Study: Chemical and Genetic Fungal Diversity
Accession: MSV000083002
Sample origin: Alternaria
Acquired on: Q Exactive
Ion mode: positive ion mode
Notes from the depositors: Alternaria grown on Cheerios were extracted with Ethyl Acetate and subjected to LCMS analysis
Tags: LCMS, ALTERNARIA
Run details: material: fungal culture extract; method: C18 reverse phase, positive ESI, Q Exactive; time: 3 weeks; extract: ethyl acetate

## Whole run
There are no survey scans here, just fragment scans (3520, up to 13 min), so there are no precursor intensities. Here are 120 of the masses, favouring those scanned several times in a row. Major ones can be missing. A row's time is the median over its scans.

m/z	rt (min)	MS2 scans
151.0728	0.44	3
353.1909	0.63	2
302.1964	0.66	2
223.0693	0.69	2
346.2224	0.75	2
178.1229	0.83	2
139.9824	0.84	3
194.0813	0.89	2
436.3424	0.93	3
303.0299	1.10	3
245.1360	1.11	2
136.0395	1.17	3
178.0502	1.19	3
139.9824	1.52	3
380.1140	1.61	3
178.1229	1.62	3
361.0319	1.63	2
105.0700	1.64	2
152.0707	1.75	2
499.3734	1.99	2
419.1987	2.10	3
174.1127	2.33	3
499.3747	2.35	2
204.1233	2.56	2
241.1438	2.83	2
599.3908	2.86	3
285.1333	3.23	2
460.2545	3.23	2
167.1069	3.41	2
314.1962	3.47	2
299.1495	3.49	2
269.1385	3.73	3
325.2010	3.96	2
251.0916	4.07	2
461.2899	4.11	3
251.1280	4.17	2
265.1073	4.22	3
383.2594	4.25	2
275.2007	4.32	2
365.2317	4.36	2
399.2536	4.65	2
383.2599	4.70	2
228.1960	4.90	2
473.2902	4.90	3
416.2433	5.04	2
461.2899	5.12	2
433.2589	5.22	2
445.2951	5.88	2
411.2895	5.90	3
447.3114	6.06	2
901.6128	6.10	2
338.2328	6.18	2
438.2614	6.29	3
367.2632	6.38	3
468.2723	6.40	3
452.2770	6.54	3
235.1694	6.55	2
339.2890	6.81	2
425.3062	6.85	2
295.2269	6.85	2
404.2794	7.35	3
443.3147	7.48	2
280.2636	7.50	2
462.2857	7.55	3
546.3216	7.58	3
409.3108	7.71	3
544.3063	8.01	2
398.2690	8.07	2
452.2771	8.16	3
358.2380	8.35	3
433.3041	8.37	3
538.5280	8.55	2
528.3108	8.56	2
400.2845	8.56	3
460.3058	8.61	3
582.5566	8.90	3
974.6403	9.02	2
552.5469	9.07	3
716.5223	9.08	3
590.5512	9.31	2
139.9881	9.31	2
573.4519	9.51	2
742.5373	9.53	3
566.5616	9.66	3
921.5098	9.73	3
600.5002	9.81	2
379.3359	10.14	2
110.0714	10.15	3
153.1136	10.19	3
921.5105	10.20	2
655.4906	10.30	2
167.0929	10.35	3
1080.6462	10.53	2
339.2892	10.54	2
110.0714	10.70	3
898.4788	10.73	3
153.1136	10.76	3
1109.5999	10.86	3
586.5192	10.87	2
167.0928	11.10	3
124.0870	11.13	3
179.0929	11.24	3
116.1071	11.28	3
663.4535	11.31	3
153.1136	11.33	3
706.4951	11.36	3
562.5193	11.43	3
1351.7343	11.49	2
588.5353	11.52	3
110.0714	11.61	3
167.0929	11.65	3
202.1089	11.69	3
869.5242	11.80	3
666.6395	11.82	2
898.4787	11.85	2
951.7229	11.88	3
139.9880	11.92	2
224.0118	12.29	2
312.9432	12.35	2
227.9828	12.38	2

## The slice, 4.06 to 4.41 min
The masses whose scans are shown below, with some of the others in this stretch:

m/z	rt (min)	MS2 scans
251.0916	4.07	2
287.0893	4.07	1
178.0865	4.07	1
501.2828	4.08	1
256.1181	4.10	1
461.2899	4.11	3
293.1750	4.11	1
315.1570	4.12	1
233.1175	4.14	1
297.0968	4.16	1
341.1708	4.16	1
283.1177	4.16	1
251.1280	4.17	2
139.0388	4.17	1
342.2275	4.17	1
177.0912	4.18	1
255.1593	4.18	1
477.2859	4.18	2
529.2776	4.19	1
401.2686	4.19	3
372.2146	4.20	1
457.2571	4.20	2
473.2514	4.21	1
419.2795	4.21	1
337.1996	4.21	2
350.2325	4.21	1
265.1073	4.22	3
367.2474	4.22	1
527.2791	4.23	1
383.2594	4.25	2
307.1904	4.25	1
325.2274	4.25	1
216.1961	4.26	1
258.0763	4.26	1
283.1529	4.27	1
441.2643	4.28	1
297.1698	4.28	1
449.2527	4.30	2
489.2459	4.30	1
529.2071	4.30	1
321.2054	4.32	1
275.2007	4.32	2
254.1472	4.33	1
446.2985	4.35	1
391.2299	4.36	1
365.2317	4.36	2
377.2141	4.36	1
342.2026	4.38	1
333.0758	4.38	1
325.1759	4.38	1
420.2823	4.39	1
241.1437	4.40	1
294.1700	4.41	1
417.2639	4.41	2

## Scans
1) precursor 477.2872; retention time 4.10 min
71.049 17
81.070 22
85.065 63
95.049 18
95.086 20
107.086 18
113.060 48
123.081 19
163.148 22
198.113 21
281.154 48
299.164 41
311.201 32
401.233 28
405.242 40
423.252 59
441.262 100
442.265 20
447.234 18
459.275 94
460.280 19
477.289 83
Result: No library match. No formula scored well. Small ions: 163.148 C12H19+, 123.081 C8H11O+, 113.060 C6H9O2+, 107.086 C8H11+, 95.086 C7H11+, 95.049 C6H7O+, 85.065 C5H9O+, 81.070 C6H9+, 71.049 C4H7O+.

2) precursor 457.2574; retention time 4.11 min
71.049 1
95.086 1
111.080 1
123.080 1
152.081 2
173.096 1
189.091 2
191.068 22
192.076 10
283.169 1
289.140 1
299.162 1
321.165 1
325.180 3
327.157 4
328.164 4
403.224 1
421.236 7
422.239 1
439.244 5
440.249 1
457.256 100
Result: Likely formula C25H38O6 ([M+Na]+, ion C25H38NaO6+). This scan alone may not settle the call. (p = 0.87).
Annotated peaks: 457.256 precursor | 439.244 C25H36NaO5+ | 328.164 C18H25NaO4+• | 327.157 C18H24NaO4+ | 299.162 C17H24NaO3+ | 283.169 C19H23O2+ | 191.068 C9H12NaO3+ | 189.091 C12H13O2+ | 173.096 C12H13O+ | 123.080 C8H11O+ | 111.080 C7H11O+ | 71.049 C4H7O+

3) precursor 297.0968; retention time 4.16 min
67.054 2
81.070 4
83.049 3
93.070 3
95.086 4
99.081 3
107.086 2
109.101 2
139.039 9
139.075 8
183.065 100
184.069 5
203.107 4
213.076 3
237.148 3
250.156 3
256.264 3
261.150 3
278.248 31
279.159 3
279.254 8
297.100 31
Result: Best ion formula, uncertain: C14H17O7+. The call may need more than this one scan. (p = 0.60).
Chance of each structure for C14H16O7 [M+H]+: 11% O=C(O)CC(=O)OC(CCc1ccc(O)cc1)CC(=O)O (in silico) | 89% something else
Annotated peaks: 297.100 precursor | 183.065 C9H11O4+ | 139.075 C8H11O2+ | 139.039 C7H7O3+ | 95.086 C7H11+

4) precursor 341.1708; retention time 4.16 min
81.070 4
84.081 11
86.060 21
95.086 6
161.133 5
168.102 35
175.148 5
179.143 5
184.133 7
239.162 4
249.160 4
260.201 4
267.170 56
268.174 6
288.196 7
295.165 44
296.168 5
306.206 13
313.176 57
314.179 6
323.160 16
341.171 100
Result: Composition C16H25N2O6+; not identified further. (p = 0.99).
Annotated peaks: 341.171 precursor | 323.160 C16H23N2O5+ | 313.176 C15H25N2O5+ | 295.165 C15H23N2O4+ | 267.170 C14H23N2O3+ | 249.160 C14H21N2O2+ | 184.133 C10H18NO2+ | 179.143 C12H19O+ | 175.148 C13H19+ | 168.102 C9H14NO2+ | 161.133 C12H17+ | 95.086 C7H11+ | 86.060 C4H8NO+ | 84.081 C5H10N+ | 81.070 C6H9+

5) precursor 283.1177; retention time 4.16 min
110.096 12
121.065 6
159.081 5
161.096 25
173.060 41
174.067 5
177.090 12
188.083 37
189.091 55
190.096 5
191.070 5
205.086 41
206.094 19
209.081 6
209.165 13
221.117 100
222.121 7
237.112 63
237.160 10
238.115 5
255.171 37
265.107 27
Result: Likely formula C14H18O6 ([M+H]+, ion C14H19O6+). (p = 0.92).
Annotated peaks: 265.107 C14H17O5+ | 237.112 C13H17O4+ | 221.117 C13H17O3+ | 209.081 C11H13O4+ | 206.094 C12H14O3+• | 205.086 C12H13O3+ | 191.070 C11H11O3+ | 189.091 C12H13O2+ | 188.083 C12H12O2+• | 177.090 C11H13O2+ | 173.060 C11H9O2+ | 161.096 C11H13O+ | 159.081 C11H11O+ | 121.065 C8H9O+

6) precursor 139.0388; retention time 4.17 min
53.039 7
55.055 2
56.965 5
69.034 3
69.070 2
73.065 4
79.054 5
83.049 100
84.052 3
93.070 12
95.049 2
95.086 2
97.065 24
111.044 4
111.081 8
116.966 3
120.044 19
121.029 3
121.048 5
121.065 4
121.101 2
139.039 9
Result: Composition C7H7O3+; not identified further. Possibly formed in the source. (p = 0.99).
Annotated peaks: 139.039 precursor | 83.049 C5H7O+ | 53.039 C4H5+

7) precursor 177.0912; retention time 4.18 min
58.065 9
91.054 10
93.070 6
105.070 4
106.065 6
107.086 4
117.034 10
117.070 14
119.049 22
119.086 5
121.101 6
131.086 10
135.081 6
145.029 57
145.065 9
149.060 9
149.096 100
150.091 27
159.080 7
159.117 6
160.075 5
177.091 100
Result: Composition C11H13O2+; not identified further. (p = 1.00).
Annotated peaks: 177.091 precursor | 159.080 C11H11O+ | 149.096 C10H13O+ | 149.060 C9H9O2+ | 145.065 C10H9O+ | 135.081 C9H11O+ | 131.086 C10H11+ | 119.086 C9H11+ | 119.049 C8H7O+ | 117.070 C9H9+ | 117.034 C8H5O+ | 107.086 C8H11+ | 105.070 C8H9+ | 93.070 C7H9+ | 91.054 C7H7+

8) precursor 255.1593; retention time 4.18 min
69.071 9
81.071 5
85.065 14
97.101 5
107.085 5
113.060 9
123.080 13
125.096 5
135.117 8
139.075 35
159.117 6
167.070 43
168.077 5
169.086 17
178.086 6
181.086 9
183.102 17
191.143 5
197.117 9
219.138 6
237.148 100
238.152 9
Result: Composition C14H23O4+; not identified further. (p = 1.00).
Annotated peaks: 237.148 C14H21O3+ | 219.138 C14H19O2+ | 197.117 C11H17O3+ | 191.143 C13H19O+ | 183.102 C10H15O3+ | 181.086 C10H13O3+ | 169.086 C9H13O3+ | 167.070 C9H11O3+ | 159.117 C12H15+ | 139.075 C8H11O2+ | 135.117 C10H15+ | 125.096 C8H13O+ | 123.080 C8H11O+ | 113.060 C6H9O2+ | 107.085 C8H11+ | 97.101 C7H13+ | 85.065 C5H9O+ | 81.071 C6H9+ | 69.071 C5H9+

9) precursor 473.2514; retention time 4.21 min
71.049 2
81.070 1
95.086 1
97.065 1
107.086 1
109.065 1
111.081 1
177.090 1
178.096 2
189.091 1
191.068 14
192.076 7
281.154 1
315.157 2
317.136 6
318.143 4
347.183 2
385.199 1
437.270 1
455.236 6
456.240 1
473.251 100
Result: Likely formula C25H38O7 ([M+Na]+, ion C25H38NaO7+). (p = 0.92).
Annotated peaks: 473.251 precursor | 385.199 C21H30NaO5+ | 347.183 C18H28NaO5+ | 318.143 C16H23NaO5+• | 317.136 C16H22NaO5+ | 315.157 C17H24NaO4+ | 191.068 C9H12NaO3+ | 189.091 C12H13O2+ | 111.081 C7H11O+ | 109.065 C7H9O+ | 107.086 C8H11+ | 97.065 C6H9O+ | 95.086 C7H11+ | 81.070 C6H9+ | 71.049 C4H7O+

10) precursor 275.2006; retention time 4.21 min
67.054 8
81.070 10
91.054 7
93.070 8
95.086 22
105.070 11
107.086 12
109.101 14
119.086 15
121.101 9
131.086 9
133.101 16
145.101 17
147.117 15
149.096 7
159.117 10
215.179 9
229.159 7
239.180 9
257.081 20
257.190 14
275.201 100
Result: Composition C18H27O2+; not identified further. (p = 1.00). Likely class: Fatty Acyls.
Annotated peaks: 275.201 precursor | 257.190 C18H25O+ | 239.180 C18H23+ | 229.159 C16H21O+ | 215.179 C16H23+ | 159.117 C12H15+ | 149.096 C10H13O+ | 147.117 C11H15+ | 145.101 C11H13+ | 133.101 C10H13+ | 131.086 C10H11+ | 119.086 C9H11+ | 109.101 C8H13+ | 107.086 C8H11+ | 105.070 C8H9+ | 95.086 C7H11+ | 93.070 C7H9+ | 91.054 C7H7+ | 81.070 C6H9+ | 67.054 C5H7+

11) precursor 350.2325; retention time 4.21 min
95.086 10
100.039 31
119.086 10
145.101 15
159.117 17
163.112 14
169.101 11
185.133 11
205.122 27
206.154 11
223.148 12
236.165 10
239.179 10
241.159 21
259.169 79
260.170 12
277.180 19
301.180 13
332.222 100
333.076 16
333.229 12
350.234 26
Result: Composition C20H32NO4+; not identified further. (p = 0.99).
Annotated peaks: 350.234 precursor | 333.229 C20H31NO3+• | 332.222 C20H30NO3+ | 301.180 C19H25O3+ | 277.180 C17H25O3+ | 259.169 C17H23O2+ | 241.159 C17H21O+ | 239.179 C18H23+ | 236.165 C14H22NO2+ | 223.148 C17H19+ | 206.154 C13H20NO+ | 205.122 C13H17O2+ | 185.133 C14H17+ | 169.101 C13H13+ | 163.112 C11H15O+ | 159.117 C12H15+ | 145.101 C11H13+ | 119.086 C9H11+ | 100.039 C4H6NO2+ | 95.086 C7H11+

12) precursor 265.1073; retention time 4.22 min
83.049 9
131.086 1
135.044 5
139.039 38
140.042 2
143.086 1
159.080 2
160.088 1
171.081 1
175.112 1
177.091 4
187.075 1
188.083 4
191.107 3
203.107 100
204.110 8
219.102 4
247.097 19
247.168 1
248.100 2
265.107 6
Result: Composition C14H17O5+; not identified further. (p = 1.00).
Annotated peaks: 265.107 precursor | 247.097 C14H15O4+ | 203.107 C13H15O2+ | 139.039 C7H7O3+ | 135.044 C8H7O2+ | 83.049 C5H7O+

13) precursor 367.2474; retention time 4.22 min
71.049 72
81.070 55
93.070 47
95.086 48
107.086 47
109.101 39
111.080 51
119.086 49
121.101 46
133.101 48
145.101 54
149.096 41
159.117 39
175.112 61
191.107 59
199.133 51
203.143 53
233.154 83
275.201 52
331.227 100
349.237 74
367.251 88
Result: Likely formula C21H34O5 ([M+H]+, ion C21H35O5+). (p = 0.94).
Annotated peaks: 367.251 precursor | 349.237 C21H33O4+ | 331.227 C21H31O3+ | 275.201 C18H27O2+ | 233.154 C15H21O2+ | 203.143 C14H19O+ | 199.133 C11H19O3+ | 191.107 C12H15O2+ | 175.112 C12H15O+ | 159.117 C12H15+ | 149.096 C10H13O+ | 145.101 C11H13+ | 133.101 C10H13+ | 119.086 C9H11+ | 111.080 C7H11O+ | 109.101 C8H13+ | 107.086 C8H11+ | 95.086 C7H11+ | 93.070 C7H9+ | 81.070 C6H9+ | 71.049 C4H7O+

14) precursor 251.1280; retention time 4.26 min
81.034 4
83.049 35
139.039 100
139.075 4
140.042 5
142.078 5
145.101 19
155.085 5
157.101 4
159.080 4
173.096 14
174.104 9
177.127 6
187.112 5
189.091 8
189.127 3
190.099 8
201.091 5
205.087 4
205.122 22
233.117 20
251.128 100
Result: Composition C14H19O4+; not identified further. (p = 1.00). Likely class: Pyrans.
Annotated peaks: 251.128 precursor | 233.117 C14H17O3+ | 205.122 C13H17O2+ | 201.091 C13H13O2+ | 189.091 C12H13O2+ | 187.112 C13H15O+ | 177.127 C12H17O+ | 173.096 C12H13O+ | 155.085 C12H11+ | 145.101 C11H13+ | 139.075 C8H11O2+ | 139.039 C7H7O3+ | 83.049 C5H7O+

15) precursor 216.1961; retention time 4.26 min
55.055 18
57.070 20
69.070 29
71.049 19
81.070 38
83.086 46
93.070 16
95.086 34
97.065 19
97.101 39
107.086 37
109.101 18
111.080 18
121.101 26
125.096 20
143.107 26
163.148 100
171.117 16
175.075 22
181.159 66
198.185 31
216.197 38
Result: Composition C12H26NO2+; not identified further. (p = 1.00).
Annotated peaks: 216.197 precursor | 198.185 C12H24NO+ | 181.159 C12H21O+ | 163.148 C12H19+ | 143.107 C8H15O2+ | 111.080 C7H11O+ | 109.101 C8H13+ | 107.086 C8H11+ | 97.101 C7H13+ | 97.065 C6H9O+ | 95.086 C7H11+ | 93.070 C7H9+ | 83.086 C6H11+ | 81.070 C6H9+ | 71.049 C4H7O+ | 69.070 C5H9+ | 57.070 C4H9+ | 55.055 C4H7+

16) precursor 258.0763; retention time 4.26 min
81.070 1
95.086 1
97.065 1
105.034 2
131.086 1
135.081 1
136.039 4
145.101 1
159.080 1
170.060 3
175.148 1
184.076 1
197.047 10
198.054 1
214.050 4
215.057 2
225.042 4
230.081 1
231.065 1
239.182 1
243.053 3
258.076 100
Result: Likely formula C14H11NO4 ([M+H]+, ion C14H12NO4+). (p = 0.97).
Annotated peaks: 258.076 precursor | 243.053 C13H9NO4+• | 231.065 C13H11O4+ | 230.081 C13H12NO3+ | 225.042 C13H7NO3+• | 215.057 C12H9NO3+• | 214.050 C12H8NO3+ | 197.047 C12H7NO2+• | 184.076 C12H10NO+ | 170.060 C11H8NO+ | 159.080 C11H11O+ | 136.039 C7H6NO2+ | 105.034 C7H5O+

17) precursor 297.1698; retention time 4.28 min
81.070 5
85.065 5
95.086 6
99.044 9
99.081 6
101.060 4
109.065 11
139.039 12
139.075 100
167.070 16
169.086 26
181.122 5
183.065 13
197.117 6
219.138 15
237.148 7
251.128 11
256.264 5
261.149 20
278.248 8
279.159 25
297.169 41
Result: Composition C16H25O5+; not identified further. (p = 0.98).
Annotated peaks: 297.169 precursor | 279.159 C16H23O4+ | 261.149 C16H21O3+ | 251.128 C14H19O4+ | 237.148 C14H21O3+ | 219.138 C14H19O2+ | 197.117 C11H17O3+ | 183.065 C9H11O4+ | 181.122 C11H17O2+ | 169.086 C9H13O3+ | 167.070 C9H11O3+ | 139.075 C8H11O2+ | 139.039 C7H7O3+ | 109.065 C7H9O+ | 101.060 C5H9O2+ | 99.081 C6H11O+ | 99.044 C5H7O2+ | 95.086 C7H11+ | 85.065 C5H9O+ | 81.070 C6H9+

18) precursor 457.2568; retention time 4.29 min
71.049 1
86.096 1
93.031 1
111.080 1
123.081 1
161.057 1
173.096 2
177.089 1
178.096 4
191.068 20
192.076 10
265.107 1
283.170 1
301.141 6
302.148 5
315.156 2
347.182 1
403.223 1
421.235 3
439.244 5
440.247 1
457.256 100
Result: Likely formula C25H38O6 ([M+Na]+, ion C25H38NaO6+). (p = 0.95).
Annotated peaks: 457.256 precursor | 439.244 C25H36NaO5+ | 347.182 C18H28NaO5+ | 315.156 C17H24NaO4+ | 302.148 C16H23NaO4+• | 301.141 C16H22NaO4+ | 283.170 C19H23O2+ | 265.107 C14H17O5+ | 191.068 C9H12NaO3+ | 177.089 C9H14NaO2+ | 173.096 C12H13O+ | 161.057 C8H10NaO2+ | 123.081 C8H11O+ | 111.080 C7H11O+ | 93.031 C4H6NaO+ | 71.049 C4H7O+

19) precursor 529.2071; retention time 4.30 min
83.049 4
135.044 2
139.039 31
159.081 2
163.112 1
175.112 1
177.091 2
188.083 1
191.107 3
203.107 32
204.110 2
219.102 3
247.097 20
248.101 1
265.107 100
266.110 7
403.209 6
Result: Composition C28H33O10+; not identified further. (p = 0.99).
Annotated peaks: 265.107 C14H17O5+ | 247.097 C14H15O4+ | 203.107 C13H15O2+ | 139.039 C7H7O3+ | 83.049 C5H7O+

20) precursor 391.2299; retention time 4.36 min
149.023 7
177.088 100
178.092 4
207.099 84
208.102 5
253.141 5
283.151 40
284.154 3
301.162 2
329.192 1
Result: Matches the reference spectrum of Hexa(methoxymethyl)melamine. Formula C15H30N6O6, ion [M+H]+, structure COCN(COC)c1nc(N(COC)COC)nc(N(COC)COC)n1. Compound class: Organic nitrogen compounds / Organonitrogen compounds.
Annotated peaks: 329.192 C13H25N6O4+ | 301.162 C11H21N6O4+ | 207.099 C8H11N6O+ | 177.088 C7H9N6+

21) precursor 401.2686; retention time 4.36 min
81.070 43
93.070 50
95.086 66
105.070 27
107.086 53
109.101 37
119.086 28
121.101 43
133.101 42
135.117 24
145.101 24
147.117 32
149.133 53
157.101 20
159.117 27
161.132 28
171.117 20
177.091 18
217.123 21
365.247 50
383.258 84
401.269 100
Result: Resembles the [M+H]+ spectrum of terpestacin (CC1=CCC2(C)C(=O)C(=O)C(=C(C)CO)C2CCC(C)C(O)CCC(C)=CCC1, m/z 403.2843); the precursor differs by -H2. (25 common, 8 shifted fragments) That gives C25H36O4 ([M+H]+). The link is tentative.
Annotated peaks: 401.269 precursor | 383.258 C25H35O3+ | 365.247 C25H33O2+ | 217.123 C14H17O2+ | 177.091 C11H13O2+ | 171.117 C13H15+ | 161.132 C12H17+ | 159.117 C12H15+ | 157.101 C12H13+ | 149.133 C11H17+ | 147.117 C11H15+ | 145.101 C11H13+ | 135.117 C10H15+ | 133.101 C10H13+ | 119.086 C9H11+ | 109.101 C8H13+ | 107.086 C8H11+ | 105.070 C8H9+ | 95.086 C7H11+ | 93.070 C7H9+ | 81.070 C6H9+

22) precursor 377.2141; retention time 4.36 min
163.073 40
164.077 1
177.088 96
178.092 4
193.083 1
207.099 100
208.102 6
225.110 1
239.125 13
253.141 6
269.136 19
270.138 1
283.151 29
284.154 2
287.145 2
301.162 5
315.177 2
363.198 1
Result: Level 2: C14H28N6O6 | [M+H]+ | n1c(N(CO)COC)nc(N(COC)COC)nc1N(COC)COC.
Annotated peaks: 301.162 C11H21N6O4+ | 283.151 C11H19N6O3+ | 207.099 C8H11N6O+ | 177.088 C7H9N6+ | 163.073 C6H7N6+

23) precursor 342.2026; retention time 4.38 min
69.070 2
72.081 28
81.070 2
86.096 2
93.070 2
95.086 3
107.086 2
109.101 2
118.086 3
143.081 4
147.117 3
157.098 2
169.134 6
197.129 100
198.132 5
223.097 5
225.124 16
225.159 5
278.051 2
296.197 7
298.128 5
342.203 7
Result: Likely formula C16H27N3O5 ([M+H]+, ion C16H28N3O5+). (p = 0.84). Likely class: Carboxylic acids and derivatives.
Annotated peaks: 342.203 precursor | 296.197 C15H26N3O3+ | 225.124 C11H17N2O3+ | 223.097 C12H15O4+ | 197.129 C10H17N2O2+ | 169.134 C9H17N2O+ | 72.081 C4H10N+

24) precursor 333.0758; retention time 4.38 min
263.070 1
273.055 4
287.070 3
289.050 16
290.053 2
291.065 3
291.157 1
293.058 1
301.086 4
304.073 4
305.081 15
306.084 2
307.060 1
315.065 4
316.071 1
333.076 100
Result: Composition C20H13O5+; not identified further. (p = 0.99).
Annotated peaks: 333.076 precursor | 315.065 C20H11O4+ | 307.060 C18H11O5+ | 305.081 C19H13O4+ | 304.073 C19H12O4+• | 291.065 C18H11O4+ | 287.070 C19H11O3+ | 263.070 C17H11O3+

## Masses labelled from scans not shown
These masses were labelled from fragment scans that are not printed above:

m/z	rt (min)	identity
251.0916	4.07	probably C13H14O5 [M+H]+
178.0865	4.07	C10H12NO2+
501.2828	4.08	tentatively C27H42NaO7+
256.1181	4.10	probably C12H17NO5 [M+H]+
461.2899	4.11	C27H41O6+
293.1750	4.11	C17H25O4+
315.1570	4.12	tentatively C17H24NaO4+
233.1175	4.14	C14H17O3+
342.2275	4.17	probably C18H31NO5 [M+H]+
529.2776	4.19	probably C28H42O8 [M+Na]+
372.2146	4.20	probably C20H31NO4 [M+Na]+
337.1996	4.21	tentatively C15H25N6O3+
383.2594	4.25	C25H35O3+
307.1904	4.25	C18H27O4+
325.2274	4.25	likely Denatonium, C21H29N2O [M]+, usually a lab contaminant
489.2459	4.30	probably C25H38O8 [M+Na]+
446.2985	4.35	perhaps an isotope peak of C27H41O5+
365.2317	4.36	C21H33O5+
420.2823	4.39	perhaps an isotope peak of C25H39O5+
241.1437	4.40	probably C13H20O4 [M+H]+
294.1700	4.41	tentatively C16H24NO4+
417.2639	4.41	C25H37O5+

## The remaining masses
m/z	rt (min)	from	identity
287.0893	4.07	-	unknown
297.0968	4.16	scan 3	tentatively C14H17O7+
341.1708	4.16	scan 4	C16H25N2O6+
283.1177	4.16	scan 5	probably C14H18O6 [M+H]+
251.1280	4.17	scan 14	C14H19O4+
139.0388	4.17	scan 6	C7H7O3+
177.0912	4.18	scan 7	C11H13O2+
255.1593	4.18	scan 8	C14H23O4+
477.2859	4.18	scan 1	unknown
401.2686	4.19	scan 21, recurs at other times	probably C25H36O4 [M+H]+ (perhaps background, or a peak's tail)
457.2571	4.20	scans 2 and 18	probably C25H38O6 [M+Na]+
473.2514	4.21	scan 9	probably C25H38O7 [M+Na]+
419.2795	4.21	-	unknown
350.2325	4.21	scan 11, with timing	probably [M+H]+ of the molecule that gives 372.2146 (C20H31NO4)
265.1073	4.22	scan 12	C14H17O5+
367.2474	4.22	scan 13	probably C21H34O5 [M+H]+
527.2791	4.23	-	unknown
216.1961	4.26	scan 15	C12H26NO2+
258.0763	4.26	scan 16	probably C14H11NO4 [M+H]+
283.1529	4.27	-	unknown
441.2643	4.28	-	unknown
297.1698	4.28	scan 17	C16H25O5+
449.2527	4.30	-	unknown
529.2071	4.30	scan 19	C28H33O10+
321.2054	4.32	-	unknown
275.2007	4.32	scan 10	C18H27O2+
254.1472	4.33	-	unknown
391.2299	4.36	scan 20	putatively Hexa(methoxymethyl)melamine, C15H30N6O6 [M+H]+, usually a lab contaminant
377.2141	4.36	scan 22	putatively COCN(CO)c1nc(N(COC)COC)nc(N(COC)COC)n1, C14H28N6O6 [M+H]+, usually a lab contaminant
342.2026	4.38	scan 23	probably C16H27N3O5 [M+H]+
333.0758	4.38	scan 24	C20H13O5+
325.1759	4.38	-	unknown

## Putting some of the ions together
- At 4.20 min, 2 masses probably come from one molecule, C20H31NO4: 372.2146 [M+Na]+ and 350.2325 [M+H]+.